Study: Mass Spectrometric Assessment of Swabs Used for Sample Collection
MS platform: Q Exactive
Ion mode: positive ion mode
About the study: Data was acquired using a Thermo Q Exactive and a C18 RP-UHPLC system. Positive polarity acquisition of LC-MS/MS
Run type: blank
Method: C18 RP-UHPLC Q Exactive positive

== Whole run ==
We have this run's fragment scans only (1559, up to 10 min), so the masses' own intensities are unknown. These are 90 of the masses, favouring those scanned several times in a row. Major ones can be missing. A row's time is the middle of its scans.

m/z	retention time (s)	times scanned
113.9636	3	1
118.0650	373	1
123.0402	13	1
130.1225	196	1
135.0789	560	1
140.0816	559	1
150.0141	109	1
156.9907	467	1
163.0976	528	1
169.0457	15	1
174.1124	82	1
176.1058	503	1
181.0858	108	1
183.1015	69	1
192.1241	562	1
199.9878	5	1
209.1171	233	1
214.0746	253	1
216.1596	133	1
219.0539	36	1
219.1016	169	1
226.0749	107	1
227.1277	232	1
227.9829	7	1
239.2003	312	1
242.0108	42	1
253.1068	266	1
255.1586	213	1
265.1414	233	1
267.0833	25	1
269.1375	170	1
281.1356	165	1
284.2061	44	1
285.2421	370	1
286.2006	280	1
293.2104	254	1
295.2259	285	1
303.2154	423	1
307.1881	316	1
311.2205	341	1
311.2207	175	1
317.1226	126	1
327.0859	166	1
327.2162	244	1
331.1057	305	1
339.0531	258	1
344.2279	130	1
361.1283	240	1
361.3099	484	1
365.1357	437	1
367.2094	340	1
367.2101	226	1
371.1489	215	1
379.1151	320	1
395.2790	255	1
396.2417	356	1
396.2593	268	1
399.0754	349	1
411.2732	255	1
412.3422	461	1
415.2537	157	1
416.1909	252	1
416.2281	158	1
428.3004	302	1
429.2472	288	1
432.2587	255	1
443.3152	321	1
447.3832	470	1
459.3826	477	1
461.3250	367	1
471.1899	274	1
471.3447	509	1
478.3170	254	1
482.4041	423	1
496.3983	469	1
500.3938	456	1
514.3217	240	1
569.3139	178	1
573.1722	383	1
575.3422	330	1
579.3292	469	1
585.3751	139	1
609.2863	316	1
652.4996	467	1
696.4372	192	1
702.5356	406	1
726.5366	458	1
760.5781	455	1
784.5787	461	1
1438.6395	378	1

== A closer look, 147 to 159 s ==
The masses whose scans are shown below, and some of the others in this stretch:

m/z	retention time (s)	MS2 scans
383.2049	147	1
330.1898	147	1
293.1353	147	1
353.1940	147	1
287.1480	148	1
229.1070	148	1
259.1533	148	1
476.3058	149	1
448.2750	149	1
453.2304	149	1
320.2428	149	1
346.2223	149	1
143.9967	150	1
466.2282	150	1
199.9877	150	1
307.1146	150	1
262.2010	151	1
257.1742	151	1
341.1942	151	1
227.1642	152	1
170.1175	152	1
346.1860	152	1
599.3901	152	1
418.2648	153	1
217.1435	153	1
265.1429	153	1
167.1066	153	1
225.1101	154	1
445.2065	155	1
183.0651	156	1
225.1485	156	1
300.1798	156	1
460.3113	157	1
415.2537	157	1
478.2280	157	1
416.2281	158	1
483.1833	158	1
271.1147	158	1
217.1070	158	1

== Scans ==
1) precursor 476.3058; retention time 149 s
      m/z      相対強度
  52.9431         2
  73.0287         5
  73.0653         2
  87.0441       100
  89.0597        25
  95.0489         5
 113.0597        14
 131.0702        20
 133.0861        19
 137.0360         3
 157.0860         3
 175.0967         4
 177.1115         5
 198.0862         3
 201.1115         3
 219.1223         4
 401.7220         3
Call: [M+NH4]+ of C20H42O11, probably decaethylene glycol, OCCOCCOCCOCCOCCOCCOCCOCCOCCOCCO. Estimated probability 0.73.
Annotated peaks:
  177.1115 = C8H17O4+ (*CCOCCOCCOCCO)
  133.0861 = C6H13O3+ (*CCOCCOCCO)
  131.0702 = C6H11O3+
  113.0597 = C6H9O2+
  95.0489 = C6H7O+
  89.0597 = C4H9O2+ (*CCOCCO)
  87.0441 = C4H7O2+
  73.0287 = C3H5O2+
Candidates for C20H42O11 [M+NH4]+, with the chance of each:
  decaethylene glycol, OCCOCCOCCOCCOCCOCCOCCOCCOCCOCCO: 73%
  COC(COCCOCCOCCOCCOCCOCCOCCOCCO)OC: 3%
  not listed: 24%

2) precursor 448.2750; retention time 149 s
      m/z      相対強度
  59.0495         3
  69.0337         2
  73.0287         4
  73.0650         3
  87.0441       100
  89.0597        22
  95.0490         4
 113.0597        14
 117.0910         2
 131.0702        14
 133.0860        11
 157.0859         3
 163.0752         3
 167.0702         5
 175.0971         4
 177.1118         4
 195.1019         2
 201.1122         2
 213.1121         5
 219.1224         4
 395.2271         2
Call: Tentative composition C18H42NO11+. Estimated probability 0.66.
Annotated peaks:
  219.1224 = C10H19O5+
  213.1121 = C11H17O4+
  175.0971 = C8H15O4+
  167.0702 = C9H11O3+
  133.0860 = C6H13O3+
  131.0702 = C6H11O3+
  113.0597 = C6H9O2+
  89.0597 = C4H9O2+
  87.0441 = C4H7O2+

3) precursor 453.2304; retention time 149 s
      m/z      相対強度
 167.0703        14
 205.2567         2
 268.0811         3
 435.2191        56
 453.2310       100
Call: Likely formula C19H34N4O7 ([M+Na]+, ion C19H34N4NaO7+). Another ion of the same compound would help confirm this. Estimated probability 0.71.
Annotated peaks:
  453.2310 = precursor
  435.2191 = C19H32N4NaO6+
  268.0811 = C12H14NO6+
  167.0703 = C9H11O3+

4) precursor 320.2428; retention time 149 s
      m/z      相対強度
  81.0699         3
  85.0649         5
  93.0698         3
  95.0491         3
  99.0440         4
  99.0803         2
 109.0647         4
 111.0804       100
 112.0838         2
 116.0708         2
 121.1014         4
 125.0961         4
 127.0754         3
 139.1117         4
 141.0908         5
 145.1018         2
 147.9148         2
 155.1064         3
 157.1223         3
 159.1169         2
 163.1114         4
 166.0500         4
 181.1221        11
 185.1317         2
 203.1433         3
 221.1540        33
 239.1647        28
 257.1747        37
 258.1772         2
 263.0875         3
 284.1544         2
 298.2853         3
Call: Likely formula C16H30O5 ([M+NH4]+, ion C16H34NO5+). Estimated probability 0.86.
Annotated peaks:
  257.1747 = C14H25O4+
  239.1647 = C14H23O3+
  221.1540 = C14H21O2+
  163.1114 = C11H15O+
  141.0908 = C8H13O2+
  139.1117 = C9H15O+
  121.1014 = C9H13+
  111.0804 = C7H11O+
  109.0647 = C7H9O+
  99.0440 = C5H7O2+
  85.0649 = C5H9O+

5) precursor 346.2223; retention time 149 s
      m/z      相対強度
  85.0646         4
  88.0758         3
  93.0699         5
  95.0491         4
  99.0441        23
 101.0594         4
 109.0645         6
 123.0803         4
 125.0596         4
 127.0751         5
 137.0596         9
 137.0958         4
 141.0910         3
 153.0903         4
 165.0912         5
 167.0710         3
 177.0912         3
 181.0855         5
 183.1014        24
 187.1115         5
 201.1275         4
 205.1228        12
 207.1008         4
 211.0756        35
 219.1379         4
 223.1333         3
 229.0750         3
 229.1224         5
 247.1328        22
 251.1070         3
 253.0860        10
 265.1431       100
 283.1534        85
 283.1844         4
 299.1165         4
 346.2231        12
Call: Tentative composition C17H32NO6+. The call may need more than this one scan. Estimated probability 0.70.
Annotated peaks:
  346.2231 = precursor
  283.1534 = C15H23O5+
  265.1431 = C15H21O4+
  247.1328 = C15H19O3+
  229.1224 = C15H17O2+
  187.1115 = C13H15O+
  183.1014 = C10H15O3+
  181.0855 = C10H13O3+
  165.0912 = C10H13O2+
  153.0903 = C9H13O2+
  137.0596 = C8H9O2+
  127.0751 = C7H11O2+
  125.0596 = C7H9O2+
  109.0645 = C7H9O+
  99.0441 = C5H7O2+
  95.0491 = C6H7O+
  93.0699 = C7H9+
  85.0646 = C5H9O+

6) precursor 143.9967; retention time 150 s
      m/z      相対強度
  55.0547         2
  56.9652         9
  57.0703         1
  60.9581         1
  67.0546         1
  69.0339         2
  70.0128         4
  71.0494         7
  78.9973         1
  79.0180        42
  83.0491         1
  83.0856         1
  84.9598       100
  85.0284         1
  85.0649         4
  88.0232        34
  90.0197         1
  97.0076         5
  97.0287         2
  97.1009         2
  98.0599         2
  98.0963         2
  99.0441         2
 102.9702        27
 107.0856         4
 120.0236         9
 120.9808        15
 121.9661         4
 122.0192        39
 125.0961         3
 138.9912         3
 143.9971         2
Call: Fragments with one fitting formula: 79.0180 C5H3O+. No confident formula. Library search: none.

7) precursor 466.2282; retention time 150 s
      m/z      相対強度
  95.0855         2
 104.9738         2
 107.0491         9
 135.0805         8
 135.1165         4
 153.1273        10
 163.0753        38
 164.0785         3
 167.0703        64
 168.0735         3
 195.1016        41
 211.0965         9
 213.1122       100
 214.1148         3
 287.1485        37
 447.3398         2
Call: Likely formula C20H32O11 ([M+NH4]+, ion C20H36NO11+). Estimated probability 0.99.
Annotated peaks:
  287.1485 = C14H23O6+
  213.1122 = C11H17O4+
  211.0965 = C11H15O4+
  195.1016 = C11H15O3+
  167.0703 = C9H11O3+
  163.0753 = C10H11O2+
  153.1273 = C10H17O+
  135.1165 = C10H15+
  135.0805 = C9H11O+
  107.0491 = C7H7O+
Candidates for C20H32O11 [M+NH4]+, with the chance of each:
  COc1cc(CCCO)cc(OC)c1OC(CO)COC1OC(CO)C(O)C(O)C1O (in silico): 14%
  COc1cc(OC(CO)COC2OC(CO)C(O)C(O)C2O)c(OC)cc1CCCO: 6%
  not listed: 80%

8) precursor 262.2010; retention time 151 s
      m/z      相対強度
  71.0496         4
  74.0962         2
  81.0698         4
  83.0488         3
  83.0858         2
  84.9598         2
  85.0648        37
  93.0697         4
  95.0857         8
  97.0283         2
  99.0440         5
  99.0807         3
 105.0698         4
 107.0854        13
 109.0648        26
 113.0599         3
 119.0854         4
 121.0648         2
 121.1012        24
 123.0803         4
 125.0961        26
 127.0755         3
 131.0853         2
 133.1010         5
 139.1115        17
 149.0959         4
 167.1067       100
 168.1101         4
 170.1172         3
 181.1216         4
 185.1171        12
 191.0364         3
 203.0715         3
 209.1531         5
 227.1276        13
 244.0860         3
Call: Likely formula C13H24O4 ([M+NH4]+, ion C13H28NO4+). Estimated probability 0.83.
Annotated peaks:
  209.1531 = C13H21O2+
  185.1171 = C10H17O3+
  167.1067 = C10H15O2+
  149.0959 = C10H13O+
  139.1115 = C9H15O+
  133.1010 = C10H13+
  125.0961 = C8H13O+
  121.1012 = C9H13+
  109.0648 = C7H9O+
  107.0854 = C8H11+
  105.0698 = C8H9+
  99.0440 = C5H7O2+
  95.0857 = C7H11+
  85.0648 = C5H9O+
  71.0496 = C4H7O+

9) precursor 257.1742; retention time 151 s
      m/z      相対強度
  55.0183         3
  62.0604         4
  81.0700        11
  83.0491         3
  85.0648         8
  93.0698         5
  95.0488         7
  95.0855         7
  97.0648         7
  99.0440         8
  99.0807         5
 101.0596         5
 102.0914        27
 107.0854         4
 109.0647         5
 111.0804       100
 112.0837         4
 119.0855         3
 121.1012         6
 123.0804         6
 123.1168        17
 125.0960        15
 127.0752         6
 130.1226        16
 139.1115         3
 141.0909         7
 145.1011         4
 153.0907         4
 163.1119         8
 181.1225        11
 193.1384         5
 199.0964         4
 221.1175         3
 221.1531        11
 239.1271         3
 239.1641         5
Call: The ion is C14H25O4+. Estimated probability 0.99.
Annotated peaks:
  239.1641 = C14H23O3+
  221.1531 = C14H21O2+
  181.1225 = C11H17O2+
  163.1119 = C11H15O+
  141.0909 = C8H13O2+
  127.0752 = C7H11O2+
  125.0960 = C8H13O+
  123.1168 = C9H15+
  123.0804 = C8H11O+
  121.1012 = C9H13+
  111.0804 = C7H11O+
  109.0647 = C7H9O+
  107.0854 = C8H11+
  101.0596 = C5H9O2+
  99.0807 = C6H11O+
  99.0440 = C5H7O2+
  97.0648 = C6H9O+
  95.0855 = C7H11+
  95.0488 = C6H7O+
  93.0698 = C7H9+
  85.0648 = C5H9O+
  81.0700 = C6H9+

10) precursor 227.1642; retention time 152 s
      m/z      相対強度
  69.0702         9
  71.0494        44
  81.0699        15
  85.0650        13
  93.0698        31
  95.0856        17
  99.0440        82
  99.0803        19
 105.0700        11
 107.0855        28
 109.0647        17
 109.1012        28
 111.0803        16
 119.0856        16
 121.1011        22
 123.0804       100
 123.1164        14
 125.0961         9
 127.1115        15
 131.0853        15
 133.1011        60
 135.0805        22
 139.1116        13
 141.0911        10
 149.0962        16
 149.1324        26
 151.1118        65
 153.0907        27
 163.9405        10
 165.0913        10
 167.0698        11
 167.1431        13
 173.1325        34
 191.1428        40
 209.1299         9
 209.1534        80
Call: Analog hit: 7-methylidene-10-oxo-4-propan-2-ylundec-5-enoic acid | C=C(C=CC(CCC(=O)O)C(C)C)CCC(C)=O | [M+H]+ | delta -26.0157 | -C2H2. 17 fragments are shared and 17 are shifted. Formula C13H22O3, [M+H]+. The link is tentative.
Annotated peaks:
  209.1534 = C13H21O2+
  191.1428 = C13H19O+
  173.1325 = C13H17+
  167.1431 = C11H19O+
  165.0913 = C10H13O2+
  153.0907 = C9H13O2+
  151.1118 = C10H15O+
  149.1324 = C11H17+
  149.0962 = C10H13O+
  141.0911 = C8H13O2+
  139.1116 = C9H15O+
  133.1011 = C10H13+
  131.0853 = C10H11+
  127.1115 = C8H15O+
  123.1164 = C9H15+
  123.0804 = C8H11O+
  121.1011 = C9H13+
  119.0856 = C9H11+
  111.0803 = C7H11O+
  109.1012 = C8H13+
  109.0647 = C7H9O+
  107.0855 = C8H11+
  105.0700 = C8H9+
  99.0440 = C5H7O2+
  95.0856 = C7H11+
  93.0698 = C7H9+
  85.0650 = C5H9O+
  81.0699 = C6H9+
  71.0494 = C4H7O+
  69.0702 = C5H9+

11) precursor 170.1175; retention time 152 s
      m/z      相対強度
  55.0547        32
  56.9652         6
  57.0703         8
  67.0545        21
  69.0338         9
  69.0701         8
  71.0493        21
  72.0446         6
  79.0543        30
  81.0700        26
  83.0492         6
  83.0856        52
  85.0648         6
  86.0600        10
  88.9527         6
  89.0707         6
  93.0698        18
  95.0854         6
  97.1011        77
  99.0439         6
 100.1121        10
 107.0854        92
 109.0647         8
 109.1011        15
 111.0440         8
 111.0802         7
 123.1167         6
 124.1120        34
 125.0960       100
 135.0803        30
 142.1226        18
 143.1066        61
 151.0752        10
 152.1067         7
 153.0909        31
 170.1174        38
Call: The ion is C9H16NO2+. Estimated probability 1.00.
Annotated peaks:
  170.1174 = precursor
  153.0909 = C9H13O2+
  152.1067 = C9H14NO+
  143.1066 = C8H15O2+
  142.1226 = C8H16NO+
  135.0803 = C9H11O+
  125.0960 = C8H13O+
  124.1120 = C8H14N+
  111.0802 = C7H11O+
  111.0440 = C6H7O2+
  109.1011 = C8H13+
  109.0647 = C7H9O+
  107.0854 = C8H11+
  100.1121 = C6H14N+
  99.0439 = C5H7O2+
  97.1011 = C7H13+
  95.0854 = C7H11+
  93.0698 = C7H9+
  86.0600 = C4H8NO+
  85.0648 = C5H9O+
  83.0856 = C6H11+
  83.0492 = C5H7O+
  81.0700 = C6H9+
  79.0543 = C6H7+
  72.0446 = C3H6NO+
  71.0493 = C4H7O+
  69.0701 = C5H9+
  69.0338 = C4H5O+
  67.0545 = C5H7+
  57.0703 = C4H9+
  55.0547 = C4H7+
Candidates for C9H17NO3 [M+H-H2O]+, with the chance of each:
  9-amino-9-oxononanoic acid, NC(=O)CCCCCCCC(=O)O: 10%
  not listed: 90%

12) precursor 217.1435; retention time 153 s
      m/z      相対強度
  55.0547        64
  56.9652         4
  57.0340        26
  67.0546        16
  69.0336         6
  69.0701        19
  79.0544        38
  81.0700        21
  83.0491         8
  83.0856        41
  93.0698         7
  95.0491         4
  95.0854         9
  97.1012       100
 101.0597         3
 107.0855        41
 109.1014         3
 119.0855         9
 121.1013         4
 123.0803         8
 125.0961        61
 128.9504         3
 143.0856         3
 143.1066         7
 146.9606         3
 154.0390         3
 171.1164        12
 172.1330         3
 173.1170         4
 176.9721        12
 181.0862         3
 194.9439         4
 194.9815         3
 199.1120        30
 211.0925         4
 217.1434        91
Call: The ion is C11H21O4+. Estimated probability 1.00.
Annotated peaks:
  217.1434 = precursor
  143.1066 = C8H15O2+
  125.0961 = C8H13O+
  123.0803 = C8H11O+
  119.0855 = C9H11+
  107.0855 = C8H11+
  97.1012 = C7H13+
  95.0854 = C7H11+
  95.0491 = C6H7O+
  93.0698 = C7H9+
  83.0856 = C6H11+
  83.0491 = C5H7O+
  81.0700 = C6H9+
  79.0544 = C6H7+
  69.0701 = C5H9+
  69.0336 = C4H5O+
  67.0546 = C5H7+
  57.0340 = C3H5O+
  55.0547 = C4H7+

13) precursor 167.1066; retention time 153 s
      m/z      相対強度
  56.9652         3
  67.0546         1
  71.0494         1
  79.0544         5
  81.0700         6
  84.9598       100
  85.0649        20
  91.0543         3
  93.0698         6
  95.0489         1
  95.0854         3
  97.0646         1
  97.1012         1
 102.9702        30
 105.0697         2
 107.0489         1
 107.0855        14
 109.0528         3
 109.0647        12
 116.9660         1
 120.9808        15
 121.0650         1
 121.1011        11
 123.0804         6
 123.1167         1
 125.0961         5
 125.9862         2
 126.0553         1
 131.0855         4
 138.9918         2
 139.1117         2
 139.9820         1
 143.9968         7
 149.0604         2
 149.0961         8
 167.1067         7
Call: Likely formula C10H14O2 ([M+H]+, ion C10H15O2+). Much of the strong signal is not assigned to this ion.

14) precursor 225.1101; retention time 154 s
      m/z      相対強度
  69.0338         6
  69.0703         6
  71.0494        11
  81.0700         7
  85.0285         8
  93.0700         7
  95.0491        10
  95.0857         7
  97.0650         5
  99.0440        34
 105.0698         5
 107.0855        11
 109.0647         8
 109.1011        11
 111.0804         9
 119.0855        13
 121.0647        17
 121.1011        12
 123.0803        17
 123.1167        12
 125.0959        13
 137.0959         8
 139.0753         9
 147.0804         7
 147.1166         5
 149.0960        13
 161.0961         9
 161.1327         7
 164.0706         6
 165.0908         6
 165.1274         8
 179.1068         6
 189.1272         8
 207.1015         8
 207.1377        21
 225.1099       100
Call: Tentative composition C10H18NaO4+. The call may need more than this one scan. Estimated probability 0.64.
Annotated peaks:
  225.1099 = precursor
  165.0908 = C10H13O2+
  149.0960 = C10H13O+
  147.0804 = C10H11O+
  139.0753 = C8H11O2+
  137.0959 = C9H13O+
  125.0959 = C8H13O+
  123.1167 = C9H15+
  123.0803 = C8H11O+
  121.1011 = C9H13+
  121.0647 = C8H9O+
  119.0855 = C9H11+
  111.0804 = C7H11O+
  109.1011 = C8H13+
  109.0647 = C7H9O+
  107.0855 = C8H11+
  105.0698 = C8H9+
  99.0440 = C5H7O2+
  97.0650 = C6H9O+
  95.0857 = C7H11+
  95.0491 = C6H7O+
  93.0700 = C7H9+
  85.0285 = C4H5O2+
  81.0700 = C6H9+
  71.0494 = C4H7O+
  69.0703 = C5H9+
  69.0338 = C4H5O+

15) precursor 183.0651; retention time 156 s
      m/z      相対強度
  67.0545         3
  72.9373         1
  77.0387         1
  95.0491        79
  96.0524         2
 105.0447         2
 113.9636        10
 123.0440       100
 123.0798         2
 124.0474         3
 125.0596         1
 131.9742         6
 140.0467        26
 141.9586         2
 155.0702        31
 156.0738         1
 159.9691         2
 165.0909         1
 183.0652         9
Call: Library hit: Syringaldehyde; C9H10O4; [M+H]+; COc1cc(C=O)cc(OC)c1O.
Annotated peaks:
  183.0652 = precursor
  155.0702 = C8H11O3+
  140.0467 = C7H8O3+•
  123.0440 = C7H7O2+
  95.0491 = C6H7O+
  77.0387 = C6H5+ phenyl
  67.0545 = C5H7+

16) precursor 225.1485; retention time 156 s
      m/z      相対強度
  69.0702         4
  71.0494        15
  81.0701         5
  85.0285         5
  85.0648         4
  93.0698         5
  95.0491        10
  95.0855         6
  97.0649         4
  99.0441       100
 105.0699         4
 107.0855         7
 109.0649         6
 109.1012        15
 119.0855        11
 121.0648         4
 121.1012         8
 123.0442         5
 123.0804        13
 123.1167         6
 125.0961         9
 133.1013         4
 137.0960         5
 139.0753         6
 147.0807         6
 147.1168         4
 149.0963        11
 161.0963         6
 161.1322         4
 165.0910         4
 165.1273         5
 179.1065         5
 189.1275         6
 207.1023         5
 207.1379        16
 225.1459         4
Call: Likely formula C13H20O3 ([M+H]+, ion C13H21O3+). Estimated probability 0.90.
Annotated peaks:
  225.1459 = precursor
  207.1379 = C13H19O2+
  189.1275 = C13H17O+
  179.1065 = C11H15O2+
  165.1273 = C11H17O+
  165.0910 = C10H13O2+
  161.0963 = C11H13O+
  149.0963 = C10H13O+
  147.1168 = C11H15+
  147.0807 = C10H11O+
  139.0753 = C8H11O2+
  137.0960 = C9H13O+
  125.0961 = C8H13O+
  123.1167 = C9H15+
  123.0804 = C8H11O+
  123.0442 = C7H7O2+
  121.1012 = C9H13+
  121.0648 = C8H9O+
  119.0855 = C9H11+
  109.1012 = C8H13+
  109.0649 = C7H9O+
  107.0855 = C8H11+
  105.0699 = C8H9+
  99.0441 = C5H7O2+
  97.0649 = C6H9O+
  95.0855 = C7H11+
  95.0491 = C6H7O+
  93.0698 = C7H9+
  85.0648 = C5H9O+
  85.0285 = C4H5O2+
  81.0701 = C6H9+
  71.0494 = C4H7O+

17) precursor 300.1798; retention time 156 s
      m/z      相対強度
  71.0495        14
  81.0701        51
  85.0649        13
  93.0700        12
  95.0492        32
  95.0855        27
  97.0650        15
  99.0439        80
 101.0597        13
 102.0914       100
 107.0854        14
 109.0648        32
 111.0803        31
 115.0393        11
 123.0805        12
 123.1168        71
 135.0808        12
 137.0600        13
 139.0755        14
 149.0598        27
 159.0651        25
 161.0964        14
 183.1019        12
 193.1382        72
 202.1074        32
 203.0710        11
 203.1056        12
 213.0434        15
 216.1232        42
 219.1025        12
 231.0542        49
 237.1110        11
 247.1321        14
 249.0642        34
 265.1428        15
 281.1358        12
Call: Tentative composition C15H26NO5+. Estimated probability 0.84.
Annotated peaks:
  265.1428 = C15H21O4+
  247.1321 = C15H19O3+
  237.1110 = C13H17O4+
  219.1025 = C13H15O3+
  216.1232 = C10H18NO4+
  203.1056 = C13H15O2+
  202.1074 = C9H16NO4+
  183.1019 = C10H15O3+
  161.0964 = C11H13O+
  159.0651 = C7H11O4+
  149.0598 = C9H9O2+
  139.0755 = C8H11O2+
  137.0600 = C8H9O2+
  135.0808 = C9H11O+
  123.1168 = C9H15+
  123.0805 = C8H11O+
  115.0393 = C5H7O3+
  111.0803 = C7H11O+
  109.0648 = C7H9O+
  107.0854 = C8H11+
  102.0914 = C5H12NO+
  101.0597 = C5H9O2+
  99.0439 = C5H7O2+
  97.0650 = C6H9O+
  95.0855 = C7H11+
  95.0492 = C6H7O+
  93.0700 = C7H9+
  85.0649 = C5H9O+
  81.0701 = C6H9+
  71.0495 = C4H7O+

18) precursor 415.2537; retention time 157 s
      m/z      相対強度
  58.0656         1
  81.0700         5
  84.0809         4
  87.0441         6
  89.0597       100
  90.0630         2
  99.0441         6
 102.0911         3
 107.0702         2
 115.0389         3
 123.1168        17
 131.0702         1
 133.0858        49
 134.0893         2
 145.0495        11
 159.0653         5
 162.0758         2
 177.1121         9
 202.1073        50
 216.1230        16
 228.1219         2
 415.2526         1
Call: [M+H]+ of C18H38O10, probably Nonaethylene glycol, OCCOCCOCCOCCOCCOCCOCCOCCOCCO. Estimated probability 0.86.
Annotated peaks:
  415.2526 = precursor
  177.1121 = C8H17O4+ (*CCOCCOCCOCCO)
  159.0653 = C7H11O4+
  145.0495 = C6H9O4+
  133.0858 = C6H13O3+ (*CCOCCOCCO)
  123.1168 = C9H15+
  99.0441 = C5H7O2+
  89.0597 = C4H9O2+ (*CCOCCO)
  87.0441 = C4H7O2+
  81.0700 = C6H9+
Candidates for C18H38O10 [M+H]+, with the chance of each:
  Nonaethylene glycol, OCCOCCOCCOCCOCCOCCOCCOCCOCCO: 86%
  not listed: 14%

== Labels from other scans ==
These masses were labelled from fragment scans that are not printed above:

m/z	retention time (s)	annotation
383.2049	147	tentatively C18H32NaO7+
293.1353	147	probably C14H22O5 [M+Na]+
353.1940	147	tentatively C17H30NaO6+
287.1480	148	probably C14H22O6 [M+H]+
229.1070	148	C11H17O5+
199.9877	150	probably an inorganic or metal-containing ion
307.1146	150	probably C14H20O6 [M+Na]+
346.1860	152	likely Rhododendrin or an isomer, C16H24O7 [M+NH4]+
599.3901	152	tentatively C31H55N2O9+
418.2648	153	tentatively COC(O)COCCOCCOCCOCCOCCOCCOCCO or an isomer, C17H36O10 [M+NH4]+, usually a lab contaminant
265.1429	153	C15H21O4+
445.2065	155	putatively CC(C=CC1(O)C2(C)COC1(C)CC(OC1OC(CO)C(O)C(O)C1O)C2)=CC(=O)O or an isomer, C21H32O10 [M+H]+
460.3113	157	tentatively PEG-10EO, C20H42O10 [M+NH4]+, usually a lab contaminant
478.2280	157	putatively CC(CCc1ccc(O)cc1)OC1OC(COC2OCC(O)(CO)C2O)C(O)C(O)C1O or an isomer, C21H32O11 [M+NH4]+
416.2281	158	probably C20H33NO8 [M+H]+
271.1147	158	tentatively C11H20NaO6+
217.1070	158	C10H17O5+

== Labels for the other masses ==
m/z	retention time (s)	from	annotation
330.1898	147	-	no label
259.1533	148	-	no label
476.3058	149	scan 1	likely decaethylene glycol, C20H42O11 [M+NH4]+, usually a lab contaminant
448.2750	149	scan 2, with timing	tentatively C18H42NO11+, though it may just be [M+NH4]+ of the molecule that gives 453.2304 (C19H34N4O7)
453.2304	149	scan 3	probably C19H34N4O7 [M+Na]+
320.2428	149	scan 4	probably C16H30O5 [M+NH4]+
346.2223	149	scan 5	tentatively C17H32NO6+
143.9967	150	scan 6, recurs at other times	no label (perhaps background, or a peak's tail)
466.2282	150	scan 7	probably C20H32O11 [M+NH4]+
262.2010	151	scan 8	probably C13H24O4 [M+NH4]+
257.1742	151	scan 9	C14H25O4+
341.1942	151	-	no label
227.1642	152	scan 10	probably C13H22O3 [M+H]+
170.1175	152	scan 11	C9H16NO2+
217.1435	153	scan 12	C11H21O4+
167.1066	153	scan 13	probably C10H14O2 [M+H]+ (the spectrum may be mixed)
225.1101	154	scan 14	tentatively C10H18NaO4+
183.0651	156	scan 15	putatively Syringaldehyde, C9H10O4 [M+H]+
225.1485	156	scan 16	probably C13H20O3 [M+H]+
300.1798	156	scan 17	tentatively C15H26NO5+
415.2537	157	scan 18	likely Nonaethylene glycol, C18H38O10 [M+H]+, usually a lab contaminant
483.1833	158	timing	probably [M+Na]+ of the molecule that gives 478.2280 (C21H32O11)

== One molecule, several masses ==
- At 157 s, 2 masses probably come from one molecule, putatively CC(CCc1ccc(O)cc1)OC1OC(COC2OCC(O)(CO)C2O)C(O)C(O)C1O or an isomer (C21H32O11): 478.2280 [M+NH4]+ and 483.1833 [M+Na]+.